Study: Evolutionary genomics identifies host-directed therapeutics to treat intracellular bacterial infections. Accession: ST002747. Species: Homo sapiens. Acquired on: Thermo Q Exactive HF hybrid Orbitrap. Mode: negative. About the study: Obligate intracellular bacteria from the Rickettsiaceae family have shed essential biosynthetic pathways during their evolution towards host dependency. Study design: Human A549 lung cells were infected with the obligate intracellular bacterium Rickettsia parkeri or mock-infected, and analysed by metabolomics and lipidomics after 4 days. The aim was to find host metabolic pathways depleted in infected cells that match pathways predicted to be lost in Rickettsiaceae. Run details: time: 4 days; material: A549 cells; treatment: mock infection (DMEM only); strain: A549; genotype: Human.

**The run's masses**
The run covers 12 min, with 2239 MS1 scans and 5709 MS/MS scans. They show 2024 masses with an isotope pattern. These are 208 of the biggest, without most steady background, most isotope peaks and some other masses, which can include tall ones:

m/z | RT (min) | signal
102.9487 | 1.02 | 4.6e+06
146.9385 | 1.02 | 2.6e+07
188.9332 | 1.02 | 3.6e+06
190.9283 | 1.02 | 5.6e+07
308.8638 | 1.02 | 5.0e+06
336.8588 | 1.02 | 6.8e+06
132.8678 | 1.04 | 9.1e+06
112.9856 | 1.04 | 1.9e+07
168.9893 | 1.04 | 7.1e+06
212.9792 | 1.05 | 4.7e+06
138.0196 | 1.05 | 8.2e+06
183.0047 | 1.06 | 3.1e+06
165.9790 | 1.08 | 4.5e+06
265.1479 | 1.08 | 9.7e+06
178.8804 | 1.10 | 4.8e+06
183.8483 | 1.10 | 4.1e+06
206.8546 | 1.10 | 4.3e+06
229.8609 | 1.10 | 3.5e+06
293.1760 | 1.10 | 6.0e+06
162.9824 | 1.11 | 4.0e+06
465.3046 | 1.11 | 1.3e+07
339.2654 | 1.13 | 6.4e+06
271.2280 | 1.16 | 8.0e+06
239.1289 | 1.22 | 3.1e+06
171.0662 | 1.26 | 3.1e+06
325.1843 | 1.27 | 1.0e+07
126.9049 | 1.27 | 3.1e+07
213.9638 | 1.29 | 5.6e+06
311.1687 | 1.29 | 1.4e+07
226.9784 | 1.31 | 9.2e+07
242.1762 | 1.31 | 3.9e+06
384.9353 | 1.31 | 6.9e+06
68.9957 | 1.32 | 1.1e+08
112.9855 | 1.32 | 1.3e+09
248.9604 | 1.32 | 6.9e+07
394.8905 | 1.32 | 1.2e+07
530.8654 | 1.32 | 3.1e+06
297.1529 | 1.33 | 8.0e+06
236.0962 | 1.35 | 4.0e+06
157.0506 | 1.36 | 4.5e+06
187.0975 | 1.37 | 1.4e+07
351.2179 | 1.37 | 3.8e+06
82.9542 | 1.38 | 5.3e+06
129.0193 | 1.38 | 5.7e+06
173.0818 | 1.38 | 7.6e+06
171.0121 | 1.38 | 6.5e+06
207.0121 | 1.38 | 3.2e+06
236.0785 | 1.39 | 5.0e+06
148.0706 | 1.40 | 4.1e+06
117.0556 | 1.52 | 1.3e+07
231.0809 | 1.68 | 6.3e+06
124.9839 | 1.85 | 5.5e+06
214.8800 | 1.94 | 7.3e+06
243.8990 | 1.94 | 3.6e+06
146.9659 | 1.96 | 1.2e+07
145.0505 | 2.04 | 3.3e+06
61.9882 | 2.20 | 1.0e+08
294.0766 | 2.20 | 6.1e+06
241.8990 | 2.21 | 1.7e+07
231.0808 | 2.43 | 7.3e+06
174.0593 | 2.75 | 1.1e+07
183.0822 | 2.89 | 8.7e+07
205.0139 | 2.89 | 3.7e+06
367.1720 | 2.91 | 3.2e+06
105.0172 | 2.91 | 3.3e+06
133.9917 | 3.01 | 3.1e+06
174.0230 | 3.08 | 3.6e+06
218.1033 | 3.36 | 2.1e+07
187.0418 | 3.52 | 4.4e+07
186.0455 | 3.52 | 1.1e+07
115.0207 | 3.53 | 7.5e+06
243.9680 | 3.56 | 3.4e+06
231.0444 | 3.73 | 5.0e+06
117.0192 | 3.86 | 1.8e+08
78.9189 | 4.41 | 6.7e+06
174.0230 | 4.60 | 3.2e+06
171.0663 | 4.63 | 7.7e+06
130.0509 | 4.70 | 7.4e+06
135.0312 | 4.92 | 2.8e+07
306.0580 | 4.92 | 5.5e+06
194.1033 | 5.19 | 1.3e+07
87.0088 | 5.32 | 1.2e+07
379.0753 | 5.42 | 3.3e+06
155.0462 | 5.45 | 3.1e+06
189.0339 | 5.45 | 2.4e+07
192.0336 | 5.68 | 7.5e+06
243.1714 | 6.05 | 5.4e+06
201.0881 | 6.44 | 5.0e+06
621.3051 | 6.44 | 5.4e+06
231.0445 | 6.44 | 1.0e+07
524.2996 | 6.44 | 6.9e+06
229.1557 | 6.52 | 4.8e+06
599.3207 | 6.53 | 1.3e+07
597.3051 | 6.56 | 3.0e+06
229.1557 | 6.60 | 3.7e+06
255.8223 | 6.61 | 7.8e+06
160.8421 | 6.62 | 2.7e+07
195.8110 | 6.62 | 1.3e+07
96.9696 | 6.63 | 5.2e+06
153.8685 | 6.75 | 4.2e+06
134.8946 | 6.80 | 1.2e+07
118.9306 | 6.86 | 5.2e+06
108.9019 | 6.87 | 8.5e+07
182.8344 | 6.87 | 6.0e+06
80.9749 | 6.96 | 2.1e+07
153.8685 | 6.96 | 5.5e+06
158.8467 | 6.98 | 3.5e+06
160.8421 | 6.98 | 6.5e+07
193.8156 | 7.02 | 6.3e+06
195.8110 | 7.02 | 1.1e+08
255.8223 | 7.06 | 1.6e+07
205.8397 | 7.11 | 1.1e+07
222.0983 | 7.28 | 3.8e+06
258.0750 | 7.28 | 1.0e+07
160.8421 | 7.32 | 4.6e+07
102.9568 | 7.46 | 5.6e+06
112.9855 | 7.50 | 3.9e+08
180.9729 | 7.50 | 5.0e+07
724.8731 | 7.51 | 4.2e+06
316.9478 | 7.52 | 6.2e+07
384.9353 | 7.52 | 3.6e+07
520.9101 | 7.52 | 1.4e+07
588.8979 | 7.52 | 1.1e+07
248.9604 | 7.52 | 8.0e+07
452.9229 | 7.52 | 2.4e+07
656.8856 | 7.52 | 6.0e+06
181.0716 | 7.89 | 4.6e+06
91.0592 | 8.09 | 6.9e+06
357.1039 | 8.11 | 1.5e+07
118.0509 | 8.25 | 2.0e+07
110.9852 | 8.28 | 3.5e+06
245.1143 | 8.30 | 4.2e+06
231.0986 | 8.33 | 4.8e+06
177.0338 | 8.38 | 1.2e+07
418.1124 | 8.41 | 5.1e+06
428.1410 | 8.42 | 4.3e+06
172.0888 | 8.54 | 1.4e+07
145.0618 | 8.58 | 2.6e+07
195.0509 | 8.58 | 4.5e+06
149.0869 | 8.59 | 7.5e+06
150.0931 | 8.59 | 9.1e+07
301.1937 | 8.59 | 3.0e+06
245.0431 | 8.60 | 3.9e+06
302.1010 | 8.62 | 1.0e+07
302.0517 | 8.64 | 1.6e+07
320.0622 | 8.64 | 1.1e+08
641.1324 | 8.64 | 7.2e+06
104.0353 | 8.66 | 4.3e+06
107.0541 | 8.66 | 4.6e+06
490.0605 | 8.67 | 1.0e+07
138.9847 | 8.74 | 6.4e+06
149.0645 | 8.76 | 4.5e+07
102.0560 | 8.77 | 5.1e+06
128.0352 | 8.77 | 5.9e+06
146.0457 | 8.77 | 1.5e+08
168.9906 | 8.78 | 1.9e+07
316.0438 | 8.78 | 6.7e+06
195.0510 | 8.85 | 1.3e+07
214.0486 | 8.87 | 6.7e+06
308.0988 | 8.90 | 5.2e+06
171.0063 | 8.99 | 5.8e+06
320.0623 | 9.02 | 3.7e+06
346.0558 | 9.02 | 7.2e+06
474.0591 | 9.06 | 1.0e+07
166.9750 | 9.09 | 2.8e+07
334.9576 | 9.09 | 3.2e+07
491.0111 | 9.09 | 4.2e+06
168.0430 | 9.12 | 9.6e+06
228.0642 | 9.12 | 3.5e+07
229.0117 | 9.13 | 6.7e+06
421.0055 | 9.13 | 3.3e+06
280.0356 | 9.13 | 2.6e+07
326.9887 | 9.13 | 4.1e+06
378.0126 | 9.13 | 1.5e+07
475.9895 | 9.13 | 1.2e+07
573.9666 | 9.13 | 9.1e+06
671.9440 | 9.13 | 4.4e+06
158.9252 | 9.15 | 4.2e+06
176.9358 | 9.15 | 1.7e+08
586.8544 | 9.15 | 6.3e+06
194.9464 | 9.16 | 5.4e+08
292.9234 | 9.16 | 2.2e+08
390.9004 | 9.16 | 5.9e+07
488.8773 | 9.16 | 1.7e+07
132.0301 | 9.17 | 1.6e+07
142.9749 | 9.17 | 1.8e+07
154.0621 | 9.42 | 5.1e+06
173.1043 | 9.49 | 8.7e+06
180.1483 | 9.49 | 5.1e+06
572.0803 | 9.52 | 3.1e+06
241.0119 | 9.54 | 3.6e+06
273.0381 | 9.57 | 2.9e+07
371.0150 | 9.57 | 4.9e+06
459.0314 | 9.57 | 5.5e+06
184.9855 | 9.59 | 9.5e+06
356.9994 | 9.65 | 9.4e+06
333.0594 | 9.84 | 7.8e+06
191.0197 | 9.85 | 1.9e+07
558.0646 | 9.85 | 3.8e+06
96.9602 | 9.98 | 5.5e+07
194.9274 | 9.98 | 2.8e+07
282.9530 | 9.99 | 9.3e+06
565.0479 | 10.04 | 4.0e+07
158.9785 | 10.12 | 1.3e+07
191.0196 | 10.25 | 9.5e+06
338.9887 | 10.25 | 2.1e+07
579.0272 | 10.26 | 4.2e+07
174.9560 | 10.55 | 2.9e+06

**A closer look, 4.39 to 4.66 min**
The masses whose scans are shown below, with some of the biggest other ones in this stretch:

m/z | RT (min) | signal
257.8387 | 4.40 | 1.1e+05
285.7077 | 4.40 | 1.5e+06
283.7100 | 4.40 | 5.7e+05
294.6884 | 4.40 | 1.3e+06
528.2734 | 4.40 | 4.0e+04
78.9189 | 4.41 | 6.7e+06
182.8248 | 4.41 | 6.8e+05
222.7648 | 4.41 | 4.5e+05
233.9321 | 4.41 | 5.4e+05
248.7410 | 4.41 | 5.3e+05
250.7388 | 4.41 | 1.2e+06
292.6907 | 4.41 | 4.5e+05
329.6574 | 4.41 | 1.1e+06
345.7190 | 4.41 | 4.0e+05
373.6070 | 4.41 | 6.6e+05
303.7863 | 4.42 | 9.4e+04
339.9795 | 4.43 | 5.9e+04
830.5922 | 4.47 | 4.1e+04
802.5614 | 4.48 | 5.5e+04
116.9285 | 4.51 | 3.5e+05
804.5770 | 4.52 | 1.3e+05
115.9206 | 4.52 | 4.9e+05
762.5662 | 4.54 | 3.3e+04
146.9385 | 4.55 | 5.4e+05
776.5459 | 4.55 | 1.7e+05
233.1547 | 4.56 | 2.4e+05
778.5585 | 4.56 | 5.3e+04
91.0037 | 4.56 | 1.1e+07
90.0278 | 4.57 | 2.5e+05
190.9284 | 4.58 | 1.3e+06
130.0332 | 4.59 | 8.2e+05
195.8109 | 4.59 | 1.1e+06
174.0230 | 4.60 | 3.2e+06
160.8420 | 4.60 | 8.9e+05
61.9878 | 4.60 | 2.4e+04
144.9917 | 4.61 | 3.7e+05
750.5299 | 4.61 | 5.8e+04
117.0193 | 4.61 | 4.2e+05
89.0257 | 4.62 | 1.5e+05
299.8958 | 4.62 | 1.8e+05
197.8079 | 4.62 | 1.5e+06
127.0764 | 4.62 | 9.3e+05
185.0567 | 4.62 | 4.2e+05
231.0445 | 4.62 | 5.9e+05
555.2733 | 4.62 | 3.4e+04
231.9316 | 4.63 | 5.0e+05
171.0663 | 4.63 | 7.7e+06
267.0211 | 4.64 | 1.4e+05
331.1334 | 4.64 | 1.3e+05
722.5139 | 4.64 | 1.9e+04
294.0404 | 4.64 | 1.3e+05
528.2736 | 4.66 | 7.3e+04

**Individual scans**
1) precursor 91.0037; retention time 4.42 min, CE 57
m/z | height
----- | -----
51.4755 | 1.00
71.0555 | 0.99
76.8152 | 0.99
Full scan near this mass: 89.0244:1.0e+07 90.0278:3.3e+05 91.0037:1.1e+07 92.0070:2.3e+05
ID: Tentative composition C2H3O4-. This scan alone may not settle the call. Much of the strong signal is not assigned to this ion.

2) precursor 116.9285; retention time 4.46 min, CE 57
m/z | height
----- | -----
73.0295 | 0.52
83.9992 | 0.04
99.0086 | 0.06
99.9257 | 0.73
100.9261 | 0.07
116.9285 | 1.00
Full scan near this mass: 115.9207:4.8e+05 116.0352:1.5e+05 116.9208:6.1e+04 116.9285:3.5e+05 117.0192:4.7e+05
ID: No annotation. The spectrum may be mixed.

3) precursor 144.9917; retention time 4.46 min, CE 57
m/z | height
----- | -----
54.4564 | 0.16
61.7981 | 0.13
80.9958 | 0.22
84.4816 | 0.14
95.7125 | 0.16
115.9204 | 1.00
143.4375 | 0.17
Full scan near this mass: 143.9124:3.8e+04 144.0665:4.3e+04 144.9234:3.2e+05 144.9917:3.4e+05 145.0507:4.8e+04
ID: Tentative composition C3HF4O2-. This scan alone may not settle the call. Much of the strong signal is not assigned to this ion. The spectrum may be mixed.

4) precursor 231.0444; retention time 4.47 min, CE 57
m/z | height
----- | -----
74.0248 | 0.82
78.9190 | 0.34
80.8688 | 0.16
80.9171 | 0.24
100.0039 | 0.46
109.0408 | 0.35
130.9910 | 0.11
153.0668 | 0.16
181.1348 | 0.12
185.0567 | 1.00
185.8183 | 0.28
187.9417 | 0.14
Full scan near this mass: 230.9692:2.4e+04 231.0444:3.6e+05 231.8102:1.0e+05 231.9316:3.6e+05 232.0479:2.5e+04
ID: [M-H]- of C8H12N2O4S; a weak lead is 2-[(3-acetyl-1,3-thiazolidine-4-carbonyl)amino]acetic acid, CC(=O)N1CSCC1C(=O)NCC(=O)O or something close to it. Estimated probability 0.51. Likely class: Carboxylic acids and derivatives. This scan alone may not settle the call.
Assigned peaks:
  74.0248 = C2H4NO2-
  100.0039 = C3H2NO3-
  109.0408 = C5H5N2O-
  153.0668 = C7H9N2O2-
  185.0567 = C7H9N2O4-

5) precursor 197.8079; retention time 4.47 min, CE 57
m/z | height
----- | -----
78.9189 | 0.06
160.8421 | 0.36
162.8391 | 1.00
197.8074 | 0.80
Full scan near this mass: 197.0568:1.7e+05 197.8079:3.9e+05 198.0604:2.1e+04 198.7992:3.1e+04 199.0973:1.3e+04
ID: Reads as inorganic or metal-containing ion. This scan alone may not settle the call. Estimated probability 0.78.

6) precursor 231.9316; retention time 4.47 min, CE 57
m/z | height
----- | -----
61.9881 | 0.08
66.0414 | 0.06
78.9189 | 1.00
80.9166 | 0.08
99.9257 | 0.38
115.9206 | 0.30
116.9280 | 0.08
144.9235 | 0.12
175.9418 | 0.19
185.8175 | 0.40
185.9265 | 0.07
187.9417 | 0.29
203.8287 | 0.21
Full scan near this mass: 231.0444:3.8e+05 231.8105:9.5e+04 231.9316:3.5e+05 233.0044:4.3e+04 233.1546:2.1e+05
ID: Reads as inorganic or metal-containing ion. Estimated probability 0.80.

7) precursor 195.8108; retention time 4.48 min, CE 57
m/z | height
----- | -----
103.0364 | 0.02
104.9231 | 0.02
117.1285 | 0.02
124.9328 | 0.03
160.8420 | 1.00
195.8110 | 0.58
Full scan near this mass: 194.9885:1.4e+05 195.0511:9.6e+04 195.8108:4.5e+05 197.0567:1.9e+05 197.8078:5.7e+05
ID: Reads as inorganic or metal-containing ion. Estimated probability 0.65.

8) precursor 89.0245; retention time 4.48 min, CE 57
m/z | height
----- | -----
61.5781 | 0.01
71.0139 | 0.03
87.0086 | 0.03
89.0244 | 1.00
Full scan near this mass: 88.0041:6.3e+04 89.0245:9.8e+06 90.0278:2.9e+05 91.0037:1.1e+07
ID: Composition C3H5O3-; not identified further. This scan alone may not settle the call.

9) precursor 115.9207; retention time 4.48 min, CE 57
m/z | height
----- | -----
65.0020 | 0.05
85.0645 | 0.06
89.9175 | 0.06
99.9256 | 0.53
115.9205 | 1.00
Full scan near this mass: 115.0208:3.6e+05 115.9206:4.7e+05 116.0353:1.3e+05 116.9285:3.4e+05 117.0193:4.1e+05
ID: Reads as inorganic or metal-containing ion. Estimated probability 0.65.

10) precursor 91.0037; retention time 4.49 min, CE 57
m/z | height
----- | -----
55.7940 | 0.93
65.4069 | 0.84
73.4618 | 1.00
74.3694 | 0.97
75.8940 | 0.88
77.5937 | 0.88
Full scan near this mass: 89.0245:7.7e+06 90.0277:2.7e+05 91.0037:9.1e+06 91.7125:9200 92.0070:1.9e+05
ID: Tentative composition C2H3O4-. This scan alone may not settle the call. Much of the strong signal is not assigned to this ion.

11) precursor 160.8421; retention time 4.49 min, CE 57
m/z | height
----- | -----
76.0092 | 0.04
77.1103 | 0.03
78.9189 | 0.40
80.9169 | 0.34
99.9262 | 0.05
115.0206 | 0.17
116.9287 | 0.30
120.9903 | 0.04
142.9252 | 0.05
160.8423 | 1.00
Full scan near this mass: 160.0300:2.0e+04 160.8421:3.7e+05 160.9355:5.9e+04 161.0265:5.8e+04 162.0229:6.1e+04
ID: Reads as inorganic or metal-containing ion. Estimated probability 0.80.

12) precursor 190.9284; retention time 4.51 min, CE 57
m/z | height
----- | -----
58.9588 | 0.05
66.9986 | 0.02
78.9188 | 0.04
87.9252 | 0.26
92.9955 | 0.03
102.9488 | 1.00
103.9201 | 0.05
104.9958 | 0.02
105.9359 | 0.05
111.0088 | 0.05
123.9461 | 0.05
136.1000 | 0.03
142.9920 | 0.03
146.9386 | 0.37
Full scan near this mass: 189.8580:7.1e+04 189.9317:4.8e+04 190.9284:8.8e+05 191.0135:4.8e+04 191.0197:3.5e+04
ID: Reads as inorganic or metal-containing ion. Estimated probability 0.80.

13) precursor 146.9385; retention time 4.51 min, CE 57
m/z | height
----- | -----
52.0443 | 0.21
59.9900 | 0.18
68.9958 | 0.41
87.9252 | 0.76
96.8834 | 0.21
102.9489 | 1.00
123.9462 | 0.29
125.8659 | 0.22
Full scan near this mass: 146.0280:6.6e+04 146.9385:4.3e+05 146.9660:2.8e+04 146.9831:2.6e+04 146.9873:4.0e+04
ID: Likely iron adduct ion: FeC2H3O4-. Estimated probability 0.96.

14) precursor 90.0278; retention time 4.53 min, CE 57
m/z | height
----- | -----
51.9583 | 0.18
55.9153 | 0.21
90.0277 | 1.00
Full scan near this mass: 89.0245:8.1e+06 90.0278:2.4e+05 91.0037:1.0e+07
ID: Composition C3H5O3-; not identified further. What was isolated is the M+1 isotope of that ion.

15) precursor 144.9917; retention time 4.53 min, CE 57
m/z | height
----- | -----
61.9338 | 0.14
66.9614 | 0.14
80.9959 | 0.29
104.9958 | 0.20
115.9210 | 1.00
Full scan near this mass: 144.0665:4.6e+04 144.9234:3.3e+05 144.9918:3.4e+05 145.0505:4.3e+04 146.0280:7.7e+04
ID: Tentative composition C3HF4O2-. This scan alone may not settle the call. Much of the strong signal is not assigned to this ion. The spectrum may be mixed.

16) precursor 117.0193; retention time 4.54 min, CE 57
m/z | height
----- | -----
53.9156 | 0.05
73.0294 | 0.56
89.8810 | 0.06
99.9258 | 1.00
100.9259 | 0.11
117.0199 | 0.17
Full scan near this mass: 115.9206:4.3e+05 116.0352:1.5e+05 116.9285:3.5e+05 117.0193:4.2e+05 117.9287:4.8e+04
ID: Composition C4H5O4-; not identified further. This scan alone may not settle the call. The spectrum may be mixed.

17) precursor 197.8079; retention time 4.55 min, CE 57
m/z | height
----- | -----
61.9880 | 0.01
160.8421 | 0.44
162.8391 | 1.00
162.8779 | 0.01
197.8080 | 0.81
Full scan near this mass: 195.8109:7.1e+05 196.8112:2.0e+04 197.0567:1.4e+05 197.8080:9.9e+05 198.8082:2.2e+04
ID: Reads as inorganic or metal-containing ion. This scan alone may not settle the call. Estimated probability 0.77.

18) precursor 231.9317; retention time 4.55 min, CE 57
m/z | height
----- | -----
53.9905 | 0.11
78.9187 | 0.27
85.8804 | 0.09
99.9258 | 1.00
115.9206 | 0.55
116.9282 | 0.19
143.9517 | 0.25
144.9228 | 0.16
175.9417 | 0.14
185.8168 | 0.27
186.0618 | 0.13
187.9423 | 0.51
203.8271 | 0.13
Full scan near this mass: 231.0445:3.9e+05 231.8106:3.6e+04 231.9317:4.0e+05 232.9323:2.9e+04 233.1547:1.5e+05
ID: Reads as inorganic or metal-containing ion. Estimated probability 0.80.

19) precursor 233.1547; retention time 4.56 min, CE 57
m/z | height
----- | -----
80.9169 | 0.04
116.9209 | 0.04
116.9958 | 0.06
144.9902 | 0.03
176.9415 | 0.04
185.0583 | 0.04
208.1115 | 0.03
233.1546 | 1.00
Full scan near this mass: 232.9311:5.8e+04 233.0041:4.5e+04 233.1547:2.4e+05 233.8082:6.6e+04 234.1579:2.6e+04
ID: Tentative composition C15H21O2-.

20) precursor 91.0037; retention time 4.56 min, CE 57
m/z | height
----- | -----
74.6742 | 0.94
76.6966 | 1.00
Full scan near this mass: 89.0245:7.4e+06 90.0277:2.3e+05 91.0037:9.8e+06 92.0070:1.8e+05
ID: Tentative composition C2H3O4-. This scan alone may not settle the call. Much of the strong signal is not assigned to this ion.

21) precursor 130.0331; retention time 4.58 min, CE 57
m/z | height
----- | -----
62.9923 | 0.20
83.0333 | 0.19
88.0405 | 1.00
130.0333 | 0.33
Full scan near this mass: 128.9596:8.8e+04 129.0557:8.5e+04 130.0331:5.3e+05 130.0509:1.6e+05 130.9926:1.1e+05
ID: Composition C5H8NOS-; not identified further. Possibly formed in the source. Much of the strong signal is not assigned to this ion.

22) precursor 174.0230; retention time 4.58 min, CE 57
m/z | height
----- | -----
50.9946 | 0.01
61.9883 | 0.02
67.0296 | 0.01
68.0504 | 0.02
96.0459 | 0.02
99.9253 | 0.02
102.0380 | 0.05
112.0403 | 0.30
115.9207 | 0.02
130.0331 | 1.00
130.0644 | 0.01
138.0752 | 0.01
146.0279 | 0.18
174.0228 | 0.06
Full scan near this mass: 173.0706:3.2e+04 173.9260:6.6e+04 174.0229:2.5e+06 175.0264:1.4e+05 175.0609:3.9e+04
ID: C6H8NO3S-; most likely C6H9NO3S as [M-H]-. No structure assigned. Estimated probability 0.91. Likely class: Carboxylic acids and derivatives.
Assigned peaks:
  102.0380 = C4H8NS-
  112.0403 = C5H6NO2-
  130.0331 = C5H8NOS-
  146.0279 = C5H8NO2S-
  174.0228 = C6H8NO3S- precursor
Ranked candidates for C6H9NO3S [M-H]-:
  3-formamidothiolane-3-carboxylic acid, O=CNC1(C(=O)O)CCSC1, p=0.23
  5-methyl-6-oxothiomorpholine-3-carboxylic acid, CC1NC(C(=O)O)CSC1=O, p=0.04
  O=CN1CC(S)CC1C(=O)O (in silico), p=0.03
  none of these, p=0.70

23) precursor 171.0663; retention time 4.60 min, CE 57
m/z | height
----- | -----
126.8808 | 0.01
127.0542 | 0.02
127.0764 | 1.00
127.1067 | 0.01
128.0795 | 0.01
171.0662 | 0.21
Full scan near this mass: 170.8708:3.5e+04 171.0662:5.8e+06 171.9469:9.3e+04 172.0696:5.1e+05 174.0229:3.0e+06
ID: C8H11O4-; most likely C8H12O4 as [M-H]-. No structure assigned. Estimated probability 0.99.
Assigned peaks:
  127.0764 = C7H11O2-
  171.0662 = C8H11O4- precursor

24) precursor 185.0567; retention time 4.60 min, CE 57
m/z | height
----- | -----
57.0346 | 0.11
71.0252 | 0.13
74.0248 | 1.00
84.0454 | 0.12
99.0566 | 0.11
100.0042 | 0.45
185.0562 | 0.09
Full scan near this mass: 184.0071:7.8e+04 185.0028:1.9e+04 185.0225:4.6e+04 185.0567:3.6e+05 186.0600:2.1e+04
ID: Comes out with scan 4, which has this ion among its fragments, so it may be a piece broken off in the ion source. Without that clue: Composition C7H9N2O4-; not identified further. Estimated probability 1.00. Likely class: Carboxylic acids and derivatives. Possibly formed in the source.
Assigned peaks:
  57.0346 = C3H5O-
  71.0252 = C2H3N2O-
  74.0248 = C2H4NO2-
  84.0454 = C4H6NO-
  99.0566 = C4H7N2O-
  100.0042 = C3H2NO3-
  185.0562 = C7H9N2O4- precursor

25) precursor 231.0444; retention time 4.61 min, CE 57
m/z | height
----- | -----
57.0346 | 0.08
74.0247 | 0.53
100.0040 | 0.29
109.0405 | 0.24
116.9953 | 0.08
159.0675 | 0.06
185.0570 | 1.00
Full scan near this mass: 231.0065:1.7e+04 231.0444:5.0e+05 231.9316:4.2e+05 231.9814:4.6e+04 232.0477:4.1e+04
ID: C8H11N2O4S-; most likely C8H12N2O4S as [M-H]-. No structure assigned. Estimated probability 0.82. Likely class: Carboxylic acids and derivatives.
Assigned peaks:
  57.0346 = C3H5O-
  74.0247 = C2H4NO2-
  100.0040 = C3H2NO3-
  109.0405 = C5H5N2O-
  185.0570 = C7H9N2O4-
Ranked candidates for C8H12N2O4S [M-H]-:
  2-[(3-acetyl-1,3-thiazolidine-4-carbonyl)amino]acetic acid, CC(=O)N1CSCC1C(=O)NCC(=O)O, p=0.22
  none of these, p=0.78

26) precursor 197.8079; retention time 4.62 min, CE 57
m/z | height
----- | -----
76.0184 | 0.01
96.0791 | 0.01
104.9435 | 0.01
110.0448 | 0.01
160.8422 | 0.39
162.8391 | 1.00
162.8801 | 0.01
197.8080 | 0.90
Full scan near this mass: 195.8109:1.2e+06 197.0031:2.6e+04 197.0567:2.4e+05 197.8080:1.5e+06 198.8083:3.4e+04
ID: Reads as inorganic or metal-containing ion. This scan alone may not settle the call. Estimated probability 0.77.

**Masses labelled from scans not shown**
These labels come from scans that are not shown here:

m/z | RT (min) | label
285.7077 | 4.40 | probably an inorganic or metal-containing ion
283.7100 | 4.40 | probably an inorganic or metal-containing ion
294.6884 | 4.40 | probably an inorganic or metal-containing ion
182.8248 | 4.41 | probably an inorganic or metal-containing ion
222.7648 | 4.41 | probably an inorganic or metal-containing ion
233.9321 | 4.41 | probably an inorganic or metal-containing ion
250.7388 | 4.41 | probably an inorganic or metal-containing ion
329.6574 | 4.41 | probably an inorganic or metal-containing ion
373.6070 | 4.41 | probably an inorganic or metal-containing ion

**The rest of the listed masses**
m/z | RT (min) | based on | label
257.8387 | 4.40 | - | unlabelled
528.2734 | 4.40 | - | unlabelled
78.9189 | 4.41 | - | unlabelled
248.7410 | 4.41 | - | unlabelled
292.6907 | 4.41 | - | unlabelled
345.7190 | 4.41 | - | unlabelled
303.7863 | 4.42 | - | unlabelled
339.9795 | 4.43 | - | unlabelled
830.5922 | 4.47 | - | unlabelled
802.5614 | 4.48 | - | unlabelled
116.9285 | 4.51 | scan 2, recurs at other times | unlabelled (perhaps background, or a peak's tail)
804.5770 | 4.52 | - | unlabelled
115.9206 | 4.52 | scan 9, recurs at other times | probably an inorganic or metal-containing ion (perhaps background, or a peak's tail)
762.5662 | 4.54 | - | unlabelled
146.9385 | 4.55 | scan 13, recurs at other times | probably an iron adduct ion (perhaps background, or a peak's tail)
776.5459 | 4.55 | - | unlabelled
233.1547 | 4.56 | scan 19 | tentatively C15H21O2-
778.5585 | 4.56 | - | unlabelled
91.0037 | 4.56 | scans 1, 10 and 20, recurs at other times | tentatively C2H3O4- (the spectrum may be mixed) (perhaps background, or a peak's tail)
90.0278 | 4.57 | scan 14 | perhaps an isotope peak of C3H5O3-
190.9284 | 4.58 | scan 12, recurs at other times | probably an inorganic or metal-containing ion (perhaps background, or a peak's tail)
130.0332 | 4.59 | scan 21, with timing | C5H8NOS-, probably an in-source fragment of the molecule that gives 174.0230 (C6H9NO3S)
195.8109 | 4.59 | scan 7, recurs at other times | probably an inorganic or metal-containing ion (perhaps background, or a peak's tail)
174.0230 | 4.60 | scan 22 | probably C6H9NO3S [M-H]-
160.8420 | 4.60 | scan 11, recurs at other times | probably an inorganic or metal-containing ion (perhaps background, or a peak's tail)
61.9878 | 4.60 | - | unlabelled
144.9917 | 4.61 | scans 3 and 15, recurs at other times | tentatively C3HF4O2- (the spectrum may be mixed) (perhaps background, or a peak's tail)
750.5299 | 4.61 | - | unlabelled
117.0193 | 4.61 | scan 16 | probably C4H5O4- (the spectrum may be mixed)
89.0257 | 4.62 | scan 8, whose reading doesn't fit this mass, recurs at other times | unlabelled (perhaps background, or a peak's tail)
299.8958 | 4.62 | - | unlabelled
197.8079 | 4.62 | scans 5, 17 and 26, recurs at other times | probably an inorganic or metal-containing ion (perhaps background, or a peak's tail)
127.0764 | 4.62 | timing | probably an in-source fragment of the molecule that gives 171.0663 (C8H12O4)
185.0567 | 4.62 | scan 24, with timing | C7H9N2O4-, probably an in-source fragment of the molecule that gives 231.0445 (C8H12N2O4S)
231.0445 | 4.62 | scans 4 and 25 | tentatively 2-[(3-acetyl-1,3-thiazolidine-4-carbonyl)amino]acetic acid or an isomer, C8H12N2O4S [M-H]-
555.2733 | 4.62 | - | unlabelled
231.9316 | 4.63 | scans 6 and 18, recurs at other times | probably an inorganic or metal-containing ion (perhaps background, or a peak's tail)
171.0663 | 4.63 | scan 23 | probably C8H12O4 [M-H]-
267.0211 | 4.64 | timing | probably [M+Cl]- of the molecule that gives 231.0445 (C8H12N2O4S)
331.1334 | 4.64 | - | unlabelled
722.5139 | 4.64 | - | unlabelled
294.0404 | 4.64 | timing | probably [M+NO3]- of the molecule that gives 231.0445 (C8H12N2O4S)
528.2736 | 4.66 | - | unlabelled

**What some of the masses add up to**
- At 4.60 min, 2 masses probably come from one molecule, C6H9NO3S: 174.0230 [M-H]- and 130.0332 fragment.
- At 4.62 min, 4 masses probably come from one molecule, tentatively 2-[(3-acetyl-1,3-thiazolidine-4-carbonyl)amino]acetic acid or an isomer (C8H12N2O4S): 231.0445 [M-H]-, 267.0211 [M+Cl]-, 294.0404 [M+NO3]- and 185.0567 fragment.
- At 4.63 min, 2 masses probably come from one molecule, C8H12O4: 171.0663 [M-H]- and 127.0764 fragment.